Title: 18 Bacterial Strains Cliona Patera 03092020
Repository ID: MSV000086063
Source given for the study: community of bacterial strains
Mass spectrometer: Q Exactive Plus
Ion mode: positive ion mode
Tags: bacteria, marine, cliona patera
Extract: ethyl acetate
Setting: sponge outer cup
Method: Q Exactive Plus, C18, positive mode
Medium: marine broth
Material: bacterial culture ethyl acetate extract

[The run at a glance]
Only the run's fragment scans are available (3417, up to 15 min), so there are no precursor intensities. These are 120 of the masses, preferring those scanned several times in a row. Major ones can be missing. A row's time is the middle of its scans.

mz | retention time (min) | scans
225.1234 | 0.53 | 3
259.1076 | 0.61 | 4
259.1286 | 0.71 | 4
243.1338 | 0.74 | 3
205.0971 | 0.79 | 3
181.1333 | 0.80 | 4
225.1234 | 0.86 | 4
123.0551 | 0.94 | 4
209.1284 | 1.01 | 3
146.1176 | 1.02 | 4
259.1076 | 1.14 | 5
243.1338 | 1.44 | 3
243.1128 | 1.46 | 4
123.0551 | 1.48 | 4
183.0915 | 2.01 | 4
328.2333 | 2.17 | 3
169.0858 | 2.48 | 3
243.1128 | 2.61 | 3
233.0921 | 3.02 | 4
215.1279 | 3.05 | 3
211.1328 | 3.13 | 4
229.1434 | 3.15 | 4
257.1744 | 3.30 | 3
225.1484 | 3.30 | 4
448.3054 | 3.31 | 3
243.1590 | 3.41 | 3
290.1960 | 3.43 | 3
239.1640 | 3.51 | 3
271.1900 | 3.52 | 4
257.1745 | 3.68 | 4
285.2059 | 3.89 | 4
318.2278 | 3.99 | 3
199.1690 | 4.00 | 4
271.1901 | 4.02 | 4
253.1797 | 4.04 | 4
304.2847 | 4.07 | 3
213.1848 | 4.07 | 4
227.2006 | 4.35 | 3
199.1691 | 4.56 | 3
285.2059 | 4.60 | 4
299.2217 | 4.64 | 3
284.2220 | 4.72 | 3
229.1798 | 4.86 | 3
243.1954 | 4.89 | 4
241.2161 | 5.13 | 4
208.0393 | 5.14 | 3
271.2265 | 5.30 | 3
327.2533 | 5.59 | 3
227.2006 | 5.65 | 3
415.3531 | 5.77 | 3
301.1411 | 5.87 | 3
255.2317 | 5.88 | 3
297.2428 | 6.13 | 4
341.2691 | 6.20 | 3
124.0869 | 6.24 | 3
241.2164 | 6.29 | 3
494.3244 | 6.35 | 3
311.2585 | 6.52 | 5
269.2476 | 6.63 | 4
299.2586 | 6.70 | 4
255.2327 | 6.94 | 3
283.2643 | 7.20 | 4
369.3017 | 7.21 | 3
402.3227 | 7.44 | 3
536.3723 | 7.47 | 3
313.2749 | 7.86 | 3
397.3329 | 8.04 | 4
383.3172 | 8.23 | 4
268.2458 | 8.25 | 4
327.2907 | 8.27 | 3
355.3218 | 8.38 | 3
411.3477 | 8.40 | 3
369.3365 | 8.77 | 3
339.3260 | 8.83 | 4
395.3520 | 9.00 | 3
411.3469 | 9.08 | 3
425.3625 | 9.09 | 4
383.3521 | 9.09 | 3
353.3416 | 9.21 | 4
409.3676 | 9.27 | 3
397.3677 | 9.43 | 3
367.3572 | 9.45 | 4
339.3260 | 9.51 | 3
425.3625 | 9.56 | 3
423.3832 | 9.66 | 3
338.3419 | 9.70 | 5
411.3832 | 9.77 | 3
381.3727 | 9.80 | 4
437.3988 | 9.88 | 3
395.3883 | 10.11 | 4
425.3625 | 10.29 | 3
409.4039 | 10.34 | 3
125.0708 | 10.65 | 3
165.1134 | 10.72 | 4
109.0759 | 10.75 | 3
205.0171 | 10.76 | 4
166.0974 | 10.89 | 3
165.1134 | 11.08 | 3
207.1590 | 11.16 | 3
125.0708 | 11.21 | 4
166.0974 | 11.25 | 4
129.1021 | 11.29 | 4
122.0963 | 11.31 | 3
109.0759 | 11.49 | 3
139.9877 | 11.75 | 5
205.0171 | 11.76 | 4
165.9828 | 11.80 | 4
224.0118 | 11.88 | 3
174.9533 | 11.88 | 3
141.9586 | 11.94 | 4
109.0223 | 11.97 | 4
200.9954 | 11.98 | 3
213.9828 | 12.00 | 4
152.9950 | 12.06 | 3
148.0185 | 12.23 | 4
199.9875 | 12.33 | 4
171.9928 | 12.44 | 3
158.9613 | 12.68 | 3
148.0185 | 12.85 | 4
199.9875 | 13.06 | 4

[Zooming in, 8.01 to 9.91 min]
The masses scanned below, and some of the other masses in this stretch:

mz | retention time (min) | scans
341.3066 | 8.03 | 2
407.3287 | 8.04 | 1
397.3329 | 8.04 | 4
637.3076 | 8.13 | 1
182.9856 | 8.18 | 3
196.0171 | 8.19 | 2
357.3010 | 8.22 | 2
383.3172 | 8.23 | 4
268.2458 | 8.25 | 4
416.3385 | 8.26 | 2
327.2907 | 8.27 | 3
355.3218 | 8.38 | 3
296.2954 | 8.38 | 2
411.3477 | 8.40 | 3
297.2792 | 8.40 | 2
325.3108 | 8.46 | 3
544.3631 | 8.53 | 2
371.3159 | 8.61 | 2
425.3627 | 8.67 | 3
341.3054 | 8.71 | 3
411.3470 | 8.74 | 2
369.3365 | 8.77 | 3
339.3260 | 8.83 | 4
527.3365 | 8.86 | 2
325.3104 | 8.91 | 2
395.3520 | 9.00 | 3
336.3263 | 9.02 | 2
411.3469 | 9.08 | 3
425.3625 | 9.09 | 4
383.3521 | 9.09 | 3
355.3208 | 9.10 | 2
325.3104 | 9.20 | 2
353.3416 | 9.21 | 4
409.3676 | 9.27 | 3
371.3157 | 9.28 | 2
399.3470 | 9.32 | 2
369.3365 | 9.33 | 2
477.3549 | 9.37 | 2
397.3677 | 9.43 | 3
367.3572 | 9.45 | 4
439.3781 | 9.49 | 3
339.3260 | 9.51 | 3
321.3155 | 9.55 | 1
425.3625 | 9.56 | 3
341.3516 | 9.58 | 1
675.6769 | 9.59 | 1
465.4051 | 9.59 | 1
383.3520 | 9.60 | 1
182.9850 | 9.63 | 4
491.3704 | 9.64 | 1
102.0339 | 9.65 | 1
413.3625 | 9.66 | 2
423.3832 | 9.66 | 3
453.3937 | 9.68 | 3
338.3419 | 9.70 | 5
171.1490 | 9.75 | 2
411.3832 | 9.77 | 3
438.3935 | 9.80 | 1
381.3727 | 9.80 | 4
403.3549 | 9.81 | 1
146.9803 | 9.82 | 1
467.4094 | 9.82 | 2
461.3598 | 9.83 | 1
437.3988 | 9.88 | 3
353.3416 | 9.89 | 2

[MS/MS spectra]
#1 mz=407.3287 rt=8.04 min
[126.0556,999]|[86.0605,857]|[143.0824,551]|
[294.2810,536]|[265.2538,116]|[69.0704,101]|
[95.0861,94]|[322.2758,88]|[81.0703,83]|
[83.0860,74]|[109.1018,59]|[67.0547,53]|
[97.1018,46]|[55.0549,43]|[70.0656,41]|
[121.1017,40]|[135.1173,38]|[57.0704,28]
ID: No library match. Formula candidates: C24H43N2O3+, score 0.23. Fragments with one fitting formula: 126.0556 C6H8NO2+, 109.1018 C8H13+, 95.0861 C7H11+, 86.0605 C4H8NO+, 83.0860 C6H11+, 81.0703 C6H9+, 69.0704 C5H9+, 67.0547 C5H7+.

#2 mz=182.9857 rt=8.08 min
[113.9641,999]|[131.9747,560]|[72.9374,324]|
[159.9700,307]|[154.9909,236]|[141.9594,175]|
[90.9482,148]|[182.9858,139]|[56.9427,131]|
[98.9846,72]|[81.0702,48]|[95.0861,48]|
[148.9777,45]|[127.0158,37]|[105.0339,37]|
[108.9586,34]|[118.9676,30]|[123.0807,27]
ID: Reads as inorganic or metal-containing ion. (p = 0.80)

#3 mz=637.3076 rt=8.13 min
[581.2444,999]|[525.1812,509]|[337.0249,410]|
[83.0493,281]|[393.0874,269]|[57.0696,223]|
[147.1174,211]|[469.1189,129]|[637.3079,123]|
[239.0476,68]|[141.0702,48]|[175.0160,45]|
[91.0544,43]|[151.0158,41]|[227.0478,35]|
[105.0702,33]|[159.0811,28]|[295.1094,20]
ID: Ion formula probably C33H51O8P2+. (p = 0.66).
Peak formulas, by exact mass: 637.3079 = precursor; 581.2444 = C29H43O8P2+ loss of C4H8; 525.1812 = C25H35O8P2+ loss of C8H16; 469.1189 = C21H27O8P2+ loss of C12H24; 393.0874 = C15H23O8P2+; 239.0476 = C11H12O4P+; 175.0160 = C6H8O4P+; 151.0158 = C4H8O4P+; 147.1174 = C11H15+; 141.0702 = C11H9+; 91.0544 = C7H7+; 83.0493 = C5H7O+; 57.0696 = C4H9+
Chance of each structure for C33H50O8P2 [M+H]+: 0.49 CC(C)(C)c1ccc(OP2(=O)OCC3(CO2)COP(=O)(Oc2ccc(C(C)(C)C)cc2C(C)(C)C)OC3)c(C(C)(C)C)c1; 0.51 something else

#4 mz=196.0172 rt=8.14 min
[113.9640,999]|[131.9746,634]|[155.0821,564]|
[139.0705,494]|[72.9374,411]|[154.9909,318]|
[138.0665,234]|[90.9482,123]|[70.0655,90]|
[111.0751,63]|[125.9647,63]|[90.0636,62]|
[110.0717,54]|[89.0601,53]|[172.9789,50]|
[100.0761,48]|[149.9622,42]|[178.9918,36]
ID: Probably not a sample metabolite as such: iron adduct ion, FeC6H10N3O+. (p = 0.91)

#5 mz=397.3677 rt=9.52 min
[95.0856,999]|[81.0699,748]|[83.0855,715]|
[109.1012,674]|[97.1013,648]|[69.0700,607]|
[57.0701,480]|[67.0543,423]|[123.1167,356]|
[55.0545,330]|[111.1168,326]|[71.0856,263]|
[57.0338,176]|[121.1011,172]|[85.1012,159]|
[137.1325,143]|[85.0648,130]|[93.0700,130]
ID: Composition C25H49O3+; not identified further. (p = 1.00).
Peak formulas, by exact mass: 137.1325 = C10H17+; 123.1167 = C9H15+; 121.1011 = C9H13+; 111.1168 = C8H15+; 109.1012 = C8H13+; 97.1013 = C7H13+; 95.0856 = C7H11+; 93.0700 = C7H9+; 85.1012 = C6H13+; 85.0648 = C5H9O+; 83.0855 = C6H11+; 81.0699 = C6H9+; 71.0856 = C5H11+; 69.0700 = C5H9+; 67.0543 = C5H7+; 57.0701 = C4H9+; 57.0338 = C3H5O+; 55.0545 = C4H7+

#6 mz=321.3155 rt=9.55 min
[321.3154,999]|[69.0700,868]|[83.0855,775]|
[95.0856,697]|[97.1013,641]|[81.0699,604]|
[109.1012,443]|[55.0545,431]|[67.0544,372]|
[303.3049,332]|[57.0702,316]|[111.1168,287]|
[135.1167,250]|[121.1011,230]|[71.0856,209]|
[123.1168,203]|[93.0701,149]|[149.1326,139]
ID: Composition C22H41O+; not identified further. (p = 1.00). Class: Fatty Acyls.
Peak formulas, by exact mass: 321.3154 = precursor; 303.3049 = C22H39+ loss of H2O; 149.1326 = C11H17+ loss of C11H24O; 135.1167 = C10H15+ loss of C12H26O; 123.1168 = C9H15+ loss of C13H26O; 121.1011 = C9H13+; 111.1168 = C8H15+; 109.1012 = C8H13+; 97.1013 = C7H13+; 95.0856 = C7H11+; 93.0701 = C7H9+; 83.0855 = C6H11+; 81.0699 = C6H9+; 71.0856 = C5H11+; 69.0700 = C5H9+; 67.0544 = C5H7+; 57.0702 = C4H9+; 55.0545 = C4H7+

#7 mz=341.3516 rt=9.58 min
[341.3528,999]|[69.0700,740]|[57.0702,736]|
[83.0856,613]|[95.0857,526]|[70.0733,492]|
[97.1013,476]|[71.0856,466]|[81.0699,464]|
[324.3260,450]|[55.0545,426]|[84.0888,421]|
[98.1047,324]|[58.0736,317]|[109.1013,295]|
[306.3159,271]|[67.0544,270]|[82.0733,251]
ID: Ion formula probably C21H45N2O+. This spectrum alone may not be enough to confirm it. (p = 0.51).
Peak formulas, by exact mass: 341.3528 = precursor; 324.3260 = C21H42NO+ loss of NH3; 306.3159 = C21H40N+ loss of H2O + NH3; 109.1013 = C8H13+; 97.1013 = C7H13+; 95.0857 = C7H11+; 83.0856 = C6H11+; 81.0699 = C6H9+; 71.0856 = C5H11+; 69.0700 = C5H9+; 67.0544 = C5H7+; 57.0702 = C4H9+; 55.0545 = C4H7+
Chance of each structure for C21H44N2O [M+H]+: 0.34 N-[3-(dimethylamino)propyl]hexadecanamide, CCCCCCCCCCCCCCCC(=O)NCCCN(C)C; 0.66 something else

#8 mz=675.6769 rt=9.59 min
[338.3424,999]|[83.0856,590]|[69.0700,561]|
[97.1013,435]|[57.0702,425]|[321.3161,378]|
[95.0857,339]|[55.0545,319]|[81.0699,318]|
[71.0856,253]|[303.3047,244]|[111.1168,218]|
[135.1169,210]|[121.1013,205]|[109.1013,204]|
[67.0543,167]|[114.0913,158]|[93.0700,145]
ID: Composition C44H87N2O2+; not identified further. (p = 0.99). Class: Fatty Acyls.
Peak formulas, by exact mass: 338.3424 = C22H44NO+; 321.3161 = C22H41O+; 303.3047 = C22H39+; 135.1169 = C10H15+; 121.1013 = C9H13+; 114.0913 = C6H12NO+; 111.1168 = C8H15+; 109.1013 = C8H13+; 97.1013 = C7H13+; 95.0857 = C7H11+; 93.0700 = C7H9+; 83.0856 = C6H11+; 81.0699 = C6H9+; 71.0856 = C5H11+; 69.0700 = C5H9+; 67.0543 = C5H7+; 57.0702 = C4H9+; 55.0545 = C4H7+

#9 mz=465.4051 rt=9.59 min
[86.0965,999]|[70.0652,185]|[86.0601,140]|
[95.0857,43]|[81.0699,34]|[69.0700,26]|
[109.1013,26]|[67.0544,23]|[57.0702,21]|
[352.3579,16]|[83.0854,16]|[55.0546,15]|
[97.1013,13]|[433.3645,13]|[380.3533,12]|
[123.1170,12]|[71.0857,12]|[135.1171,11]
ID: Composition C28H53N2O3+; not identified further. (p = 0.95). Class: Carboxylic acids and derivatives.
Peak formulas, by exact mass: 95.0857 = C7H11+; 86.0965 = C5H12N+; 86.0601 = C4H8NO+; 70.0652 = C4H8N+

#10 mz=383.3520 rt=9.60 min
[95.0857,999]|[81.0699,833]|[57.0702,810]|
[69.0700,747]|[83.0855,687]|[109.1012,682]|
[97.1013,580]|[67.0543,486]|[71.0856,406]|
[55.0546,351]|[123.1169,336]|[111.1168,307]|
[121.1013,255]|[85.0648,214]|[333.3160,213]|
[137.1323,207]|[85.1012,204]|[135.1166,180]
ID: Tentatively the lipid FA 24:1;O (C24H46O3, [M+H]+). (p = 0.58).
Peak formulas, by exact mass: 333.3160 = C23H41O+; 137.1323 = C10H17+; 135.1166 = C10H15+; 123.1169 = C9H15+; 121.1013 = C9H13+; 111.1168 = C8H15+; 109.1012 = C8H13+; 97.1013 = C7H13+; 95.0857 = C7H11+; 85.1012 = C6H13+; 85.0648 = C5H9O+; 83.0855 = C6H11+; 81.0699 = C6H9+; 71.0856 = C5H11+; 69.0700 = C5H9+; 67.0543 = C5H7+; 57.0702 = C4H9+; 55.0546 = C4H7+

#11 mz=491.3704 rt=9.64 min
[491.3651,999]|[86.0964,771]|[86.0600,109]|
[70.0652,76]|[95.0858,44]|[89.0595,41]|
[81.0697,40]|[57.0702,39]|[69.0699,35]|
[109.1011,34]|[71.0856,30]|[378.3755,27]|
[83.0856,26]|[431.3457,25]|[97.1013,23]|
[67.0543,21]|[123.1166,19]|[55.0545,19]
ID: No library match. Formula candidates: C25H51N2O7+, score 0.11. Fragments with one fitting formula: 95.0858 C7H11+, 89.0595 C4H9O2+, 86.0964 C5H12N+, 86.0600 C4H8NO+, 81.0697 C6H9+, 70.0652 C4H8N+. Often a marker: 86.0964 (leucine or isoleucine immonium); isomers are possible.

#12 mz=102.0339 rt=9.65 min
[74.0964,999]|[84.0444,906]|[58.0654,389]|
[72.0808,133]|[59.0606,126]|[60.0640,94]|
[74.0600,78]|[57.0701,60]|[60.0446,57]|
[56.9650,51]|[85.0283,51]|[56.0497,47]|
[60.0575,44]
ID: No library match. No formula scored well.

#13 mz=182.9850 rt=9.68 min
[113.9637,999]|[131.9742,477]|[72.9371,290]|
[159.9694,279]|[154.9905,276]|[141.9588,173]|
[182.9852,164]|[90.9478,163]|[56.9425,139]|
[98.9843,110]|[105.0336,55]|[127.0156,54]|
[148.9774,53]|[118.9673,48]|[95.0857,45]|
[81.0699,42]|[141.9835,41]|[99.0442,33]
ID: Reads as inorganic or metal-containing ion. This scan alone may not settle the call. (p = 0.77)

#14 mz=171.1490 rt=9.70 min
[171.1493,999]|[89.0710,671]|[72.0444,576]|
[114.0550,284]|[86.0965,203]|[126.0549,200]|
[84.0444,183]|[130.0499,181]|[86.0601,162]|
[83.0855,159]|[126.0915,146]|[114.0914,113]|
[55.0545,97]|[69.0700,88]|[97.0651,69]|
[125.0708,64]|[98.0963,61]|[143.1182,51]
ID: Ion C9H19N2O+, likely [M+H]+ of C9H18N2O; structure open. (p = 0.79).
Peak formulas, by exact mass: 171.1493 = precursor; 143.1182 = C7H15N2O+ loss of C2H4; 126.0915 = C7H12NO+ loss of C2H7N; 114.0914 = C6H12NO+ loss of C3H7N; 98.0963 = C6H12N+ loss of C3H7NO; 97.0651 = C6H9O+ loss of C3H10N2; 89.0710 = C3H9N2O+ loss of C6H10; 86.0965 = C5H12N+ loss of C4H7NO; 86.0601 = C4H8NO+ loss of C5H11N; 84.0444 = C4H6NO+ loss of C5H13N; 83.0855 = C6H11+ loss of C3H8N2O; 72.0444 = C3H6NO+ loss of C6H13N; 69.0700 = C5H9+ loss of C4H10N2O; 55.0545 = C4H7+ loss of C5H12N2O
Chance of each structure for C9H18N2O [M+H]+: 0.42 3-Cyclohexyl-1,1-dimethylurea, CN(C)C(=O)NC1CCCCC1; 0.58 something else

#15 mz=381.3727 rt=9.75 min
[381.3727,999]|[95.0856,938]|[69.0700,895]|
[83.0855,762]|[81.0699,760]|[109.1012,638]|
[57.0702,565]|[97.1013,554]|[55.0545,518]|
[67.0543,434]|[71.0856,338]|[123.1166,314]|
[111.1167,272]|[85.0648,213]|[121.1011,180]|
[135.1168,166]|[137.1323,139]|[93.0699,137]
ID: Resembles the [M+H]+ spectrum of FA 22:1 (m/z 339.3258); the precursor differs by +C3H6. That gives C25H48O2 ([M+H]+). Probably C3H6 more (longer chain); the site is not known.
Peak formulas, by exact mass: 381.3727 = precursor; 137.1323 = C10H17+; 135.1168 = C10H15+; 123.1166 = C9H15+; 121.1011 = C9H13+; 111.1167 = C8H15+; 109.1012 = C8H13+; 97.1013 = C7H13+; 95.0856 = C7H11+; 93.0699 = C7H9+; 85.0648 = C5H9O+; 83.0855 = C6H11+; 81.0699 = C6H9+; 71.0856 = C5H11+; 69.0700 = C5H9+; 67.0543 = C5H7+; 57.0702 = C4H9+; 55.0545 = C4H7+

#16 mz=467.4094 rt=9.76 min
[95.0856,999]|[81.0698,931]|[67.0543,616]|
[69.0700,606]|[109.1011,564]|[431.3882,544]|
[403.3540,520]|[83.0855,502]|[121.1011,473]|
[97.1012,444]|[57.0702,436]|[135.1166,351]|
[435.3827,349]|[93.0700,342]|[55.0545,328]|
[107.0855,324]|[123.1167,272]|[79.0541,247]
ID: Ion C29H55O4+, likely [M+H]+ of C29H54O4; structure open. (p = 0.88).
Peak formulas, by exact mass: 435.3827 = C28H51O3+ loss of CH4O; 431.3882 = C29H51O2+ loss of 2 H2O; 135.1166 = C10H15+; 123.1167 = C9H15+; 121.1011 = C9H13+; 109.1011 = C8H13+; 107.0855 = C8H11+; 97.1012 = C7H13+; 95.0856 = C7H11+; 93.0700 = C7H9+; 83.0855 = C6H11+; 81.0698 = C6H9+; 79.0541 = C6H7+; 69.0700 = C5H9+; 67.0543 = C5H7+; 57.0702 = C4H9+; 55.0545 = C4H7+

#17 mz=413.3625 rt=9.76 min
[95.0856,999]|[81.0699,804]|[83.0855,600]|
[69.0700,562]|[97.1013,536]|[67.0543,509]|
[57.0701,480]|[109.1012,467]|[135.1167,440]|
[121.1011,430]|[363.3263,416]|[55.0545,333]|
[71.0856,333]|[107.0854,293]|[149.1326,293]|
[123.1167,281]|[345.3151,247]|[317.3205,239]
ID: Ion C25H49O4+, likely [M+H]+ of C25H48O4; structure open. (p = 0.96). Class: Fatty Acyls.
Peak formulas, by exact mass: 363.3263 = C24H43O2+; 345.3151 = C24H41O+; 317.3205 = C23H41+; 149.1326 = C11H17+; 135.1167 = C10H15+; 123.1167 = C9H15+; 121.1011 = C9H13+; 109.1012 = C8H13+; 107.0854 = C8H11+; 97.1013 = C7H13+; 95.0856 = C7H11+; 83.0855 = C6H11+; 81.0699 = C6H9+; 71.0856 = C5H11+; 69.0700 = C5H9+; 67.0543 = C5H7+; 57.0701 = C4H9+; 55.0545 = C4H7+
Chance of each structure for C25H48O4 [M+H]+: 0.44 Pentacosanedioic acid, O=C(O)CCCCCCCCCCCCCCCCCCCCCCCC(=O)O; 0.03 2,2,4-tri(propan-2-yl)hexadecanedioic acid, CC(C)C(CCCCCCCCCCCC(=O)O)CC(C(=O)O)(C(C)C)C(C)C; 0.53 something else

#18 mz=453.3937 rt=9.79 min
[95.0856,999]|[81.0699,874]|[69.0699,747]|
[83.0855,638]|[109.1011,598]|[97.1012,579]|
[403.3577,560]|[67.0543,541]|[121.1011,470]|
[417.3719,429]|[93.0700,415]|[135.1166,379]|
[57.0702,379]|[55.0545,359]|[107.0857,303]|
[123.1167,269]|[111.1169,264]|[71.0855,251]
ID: Tentatively the lipid FA 27:2;O2 methyl ester (C28H52O4, [M+H]+). (p = 0.59).
Peak formulas, by exact mass: 417.3719 = C28H49O2+ loss of 2 H2O; 403.3577 = C27H47O2+; 135.1166 = C10H15+; 123.1167 = C9H15+; 121.1011 = C9H13+; 111.1169 = C8H15+; 109.1011 = C8H13+; 107.0857 = C8H11+; 97.1012 = C7H13+; 95.0856 = C7H11+; 93.0700 = C7H9+; 83.0855 = C6H11+; 81.0699 = C6H9+; 71.0855 = C5H11+; 69.0699 = C5H9+; 67.0543 = C5H7+; 57.0702 = C4H9+; 55.0545 = C4H7+

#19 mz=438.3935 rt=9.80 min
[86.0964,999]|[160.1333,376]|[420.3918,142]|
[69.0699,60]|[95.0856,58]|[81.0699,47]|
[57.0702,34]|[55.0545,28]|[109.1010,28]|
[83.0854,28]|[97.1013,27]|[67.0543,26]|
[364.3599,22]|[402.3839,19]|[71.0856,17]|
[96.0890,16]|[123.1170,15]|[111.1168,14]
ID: Tentatively the lipid FA 21:1 amide of leucine (C27H51NO3, [M+H]+). (p = 0.69).
Peak formulas, by exact mass: 160.1333 = C8H18NO2+; 95.0856 = C7H11+; 86.0964 = C5H12N+; 81.0699 = C6H9+; 69.0699 = C5H9+

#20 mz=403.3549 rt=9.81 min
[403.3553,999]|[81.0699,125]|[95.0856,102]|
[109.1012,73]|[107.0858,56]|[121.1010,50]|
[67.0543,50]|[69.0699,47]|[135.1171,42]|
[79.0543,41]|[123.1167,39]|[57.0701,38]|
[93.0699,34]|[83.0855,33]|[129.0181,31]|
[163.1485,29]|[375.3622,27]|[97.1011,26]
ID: Appears at about the same time as scan 15, and together they fit one molecule, C25H48O2, as [M+H]+ there and [M+Na]+ here. That would make the ion C25H48NaO2+.
Peak formulas, by exact mass: 403.3553 = precursor; 375.3622 = C24H48NaO+ loss of CO; 163.1485 = C12H19+; 135.1171 = C10H15+; 123.1167 = C9H15+; 121.1010 = C9H13+; 109.1012 = C8H13+; 107.0858 = C8H11+; 97.1011 = C7H13+; 95.0856 = C7H11+; 93.0699 = C7H9+; 83.0855 = C6H11+; 81.0699 = C6H9+; 79.0543 = C6H7+; 69.0699 = C5H9+; 67.0543 = C5H7+; 57.0701 = C4H9+

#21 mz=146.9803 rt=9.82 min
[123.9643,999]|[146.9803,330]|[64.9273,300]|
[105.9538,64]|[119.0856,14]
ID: Probably not a sample metabolite as such: magnesium adduct ion, MgC2H4N2O2Cl+. (p = 0.69)

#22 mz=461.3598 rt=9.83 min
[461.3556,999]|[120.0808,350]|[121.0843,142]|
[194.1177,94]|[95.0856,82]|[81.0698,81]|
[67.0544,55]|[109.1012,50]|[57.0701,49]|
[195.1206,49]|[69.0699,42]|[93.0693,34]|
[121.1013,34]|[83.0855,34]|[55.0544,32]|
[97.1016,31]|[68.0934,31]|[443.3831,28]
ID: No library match. No formula scored well. Fragments with one fitting formula: 121.1013 C9H13+, 120.0808 C8H10N+, 109.1012 C8H13+, 97.1016 C7H13+, 95.0856 C7H11+, 93.0693 C7H9+, 83.0855 C6H11+, 81.0698 C6H9+, 69.0699 C5H9+, 67.0544 C5H7+, 57.0701 C4H9+, 55.0544 C4H7+. Often a marker: 120.0808 (phenylalanine immonium); isomers are possible.

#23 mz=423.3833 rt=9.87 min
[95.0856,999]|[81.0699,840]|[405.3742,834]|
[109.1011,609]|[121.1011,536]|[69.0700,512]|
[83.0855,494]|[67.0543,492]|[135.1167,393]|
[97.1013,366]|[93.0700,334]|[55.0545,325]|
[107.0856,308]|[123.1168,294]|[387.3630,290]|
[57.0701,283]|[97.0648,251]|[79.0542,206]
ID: Composition C27H51O3+; not identified further. (p = 0.98). Class: Fatty Acyls.
Peak formulas, by exact mass: 405.3742 = C27H49O2+ loss of H2O; 387.3630 = C27H47O+ loss of 2 H2O; 135.1167 = C10H15+; 123.1168 = C9H15+; 121.1011 = C9H13+; 109.1011 = C8H13+; 107.0856 = C8H11+; 97.1013 = C7H13+; 97.0648 = C6H9O+; 95.0856 = C7H11+; 93.0700 = C7H9+; 83.0855 = C6H11+; 81.0699 = C6H9+; 79.0542 = C6H7+; 69.0700 = C5H9+; 67.0543 = C5H7+; 57.0701 = C4H9+; 55.0545 = C4H7+

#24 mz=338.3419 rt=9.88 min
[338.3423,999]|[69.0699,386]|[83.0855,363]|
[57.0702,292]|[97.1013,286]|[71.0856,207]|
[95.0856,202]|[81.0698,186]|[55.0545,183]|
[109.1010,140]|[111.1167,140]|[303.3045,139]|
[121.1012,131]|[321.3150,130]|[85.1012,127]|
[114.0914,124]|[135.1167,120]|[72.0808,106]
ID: Ion C22H44NO+, likely [M+H]+ of C22H43NO; structure open. (p = 0.93). Class: Fatty Acyls.
Peak formulas, by exact mass: 338.3423 = precursor; 321.3150 = C22H41O+ loss of NH3; 303.3045 = C22H39+ loss of H2O + NH3; 135.1167 = C10H15+; 121.1012 = C9H13+; 114.0914 = C6H12NO+; 111.1167 = C8H15+; 109.1010 = C8H13+; 97.1013 = C7H13+; 95.0856 = C7H11+; 85.1012 = C6H13+; 83.0855 = C6H11+; 81.0698 = C6H9+; 72.0808 = C4H10N+; 71.0856 = C5H11+; 69.0699 = C5H9+; 57.0702 = C4H9+; 55.0545 = C4H7+

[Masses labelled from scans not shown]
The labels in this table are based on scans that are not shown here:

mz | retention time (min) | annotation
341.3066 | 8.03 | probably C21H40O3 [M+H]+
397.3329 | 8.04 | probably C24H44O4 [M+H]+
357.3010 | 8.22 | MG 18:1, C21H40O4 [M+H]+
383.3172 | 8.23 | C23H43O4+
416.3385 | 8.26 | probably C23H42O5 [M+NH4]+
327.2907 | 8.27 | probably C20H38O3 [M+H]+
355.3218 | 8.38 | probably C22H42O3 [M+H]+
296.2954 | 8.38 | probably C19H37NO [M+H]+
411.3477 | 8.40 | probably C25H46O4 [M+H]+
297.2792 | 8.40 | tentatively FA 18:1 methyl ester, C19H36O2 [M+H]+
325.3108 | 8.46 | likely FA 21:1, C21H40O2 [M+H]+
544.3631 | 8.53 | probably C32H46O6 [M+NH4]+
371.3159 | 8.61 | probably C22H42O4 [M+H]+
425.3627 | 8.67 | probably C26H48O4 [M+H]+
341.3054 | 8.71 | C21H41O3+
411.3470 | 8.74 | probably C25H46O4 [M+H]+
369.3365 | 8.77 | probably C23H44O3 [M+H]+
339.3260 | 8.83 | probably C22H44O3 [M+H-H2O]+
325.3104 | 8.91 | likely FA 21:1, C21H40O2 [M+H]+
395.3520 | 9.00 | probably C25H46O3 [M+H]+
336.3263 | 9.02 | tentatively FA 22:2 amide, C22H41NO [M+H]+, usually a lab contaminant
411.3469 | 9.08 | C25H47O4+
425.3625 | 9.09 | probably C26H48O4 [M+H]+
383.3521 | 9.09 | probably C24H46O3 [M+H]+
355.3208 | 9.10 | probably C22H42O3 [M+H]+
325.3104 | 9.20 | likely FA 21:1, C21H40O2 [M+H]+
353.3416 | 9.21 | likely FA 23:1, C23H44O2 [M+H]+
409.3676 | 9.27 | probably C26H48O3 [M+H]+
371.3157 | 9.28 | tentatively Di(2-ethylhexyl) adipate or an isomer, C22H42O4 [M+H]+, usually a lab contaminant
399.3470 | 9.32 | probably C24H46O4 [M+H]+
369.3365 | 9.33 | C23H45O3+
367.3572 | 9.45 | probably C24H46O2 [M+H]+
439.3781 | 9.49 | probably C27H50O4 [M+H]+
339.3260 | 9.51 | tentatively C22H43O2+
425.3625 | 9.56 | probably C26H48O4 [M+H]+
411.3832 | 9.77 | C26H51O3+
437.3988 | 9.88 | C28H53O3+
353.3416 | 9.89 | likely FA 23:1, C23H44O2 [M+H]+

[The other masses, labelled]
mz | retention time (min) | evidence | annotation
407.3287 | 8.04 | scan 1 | unlabelled
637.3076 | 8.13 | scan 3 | tentatively C33H51O8P2+
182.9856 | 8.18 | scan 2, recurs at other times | probably an inorganic or metal-containing ion (perhaps background, or a peak's tail)
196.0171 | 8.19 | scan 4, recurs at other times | probably an iron adduct ion (perhaps background, or a peak's tail)
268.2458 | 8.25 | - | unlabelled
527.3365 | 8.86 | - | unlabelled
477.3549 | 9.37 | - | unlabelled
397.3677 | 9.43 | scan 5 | C25H49O3+
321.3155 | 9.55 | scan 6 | C22H41O+
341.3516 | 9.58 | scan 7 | tentatively C21H45N2O+
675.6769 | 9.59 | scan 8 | C44H87N2O2+
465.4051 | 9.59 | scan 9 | C28H53N2O3+
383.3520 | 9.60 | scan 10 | tentatively FA 24:1;O, C24H46O3 [M+H]+
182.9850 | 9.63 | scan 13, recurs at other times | probably an inorganic or metal-containing ion (perhaps background, or a peak's tail)
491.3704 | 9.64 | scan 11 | unlabelled
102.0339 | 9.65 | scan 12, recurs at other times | unlabelled (perhaps background, or a peak's tail)
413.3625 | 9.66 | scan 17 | probably C25H48O4 [M+H]+
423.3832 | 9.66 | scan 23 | C27H51O3+
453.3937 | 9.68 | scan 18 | tentatively FA 27:2;O2 methyl ester, C28H52O4 [M+H]+
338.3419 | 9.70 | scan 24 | probably C22H43NO [M+H]+
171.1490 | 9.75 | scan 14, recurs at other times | probably C9H18N2O [M+H]+ (perhaps background, or a peak's tail)
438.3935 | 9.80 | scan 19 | tentatively FA 21:1 amide of leucine, C27H51NO3 [M+H]+
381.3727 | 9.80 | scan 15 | probably C25H48O2 [M+H]+
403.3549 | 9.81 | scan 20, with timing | probably [M+Na]+ of the molecule that gives 381.3727 (C25H48O2)
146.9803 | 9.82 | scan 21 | probably a magnesium adduct ion
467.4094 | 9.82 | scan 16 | probably C29H54O4 [M+H]+
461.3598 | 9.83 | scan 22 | unlabelled

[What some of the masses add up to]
- At 9.80 min, 2 masses probably come from one molecule, C25H48O2: 381.3727 [M+H]+ and 403.3549 [M+Na]+.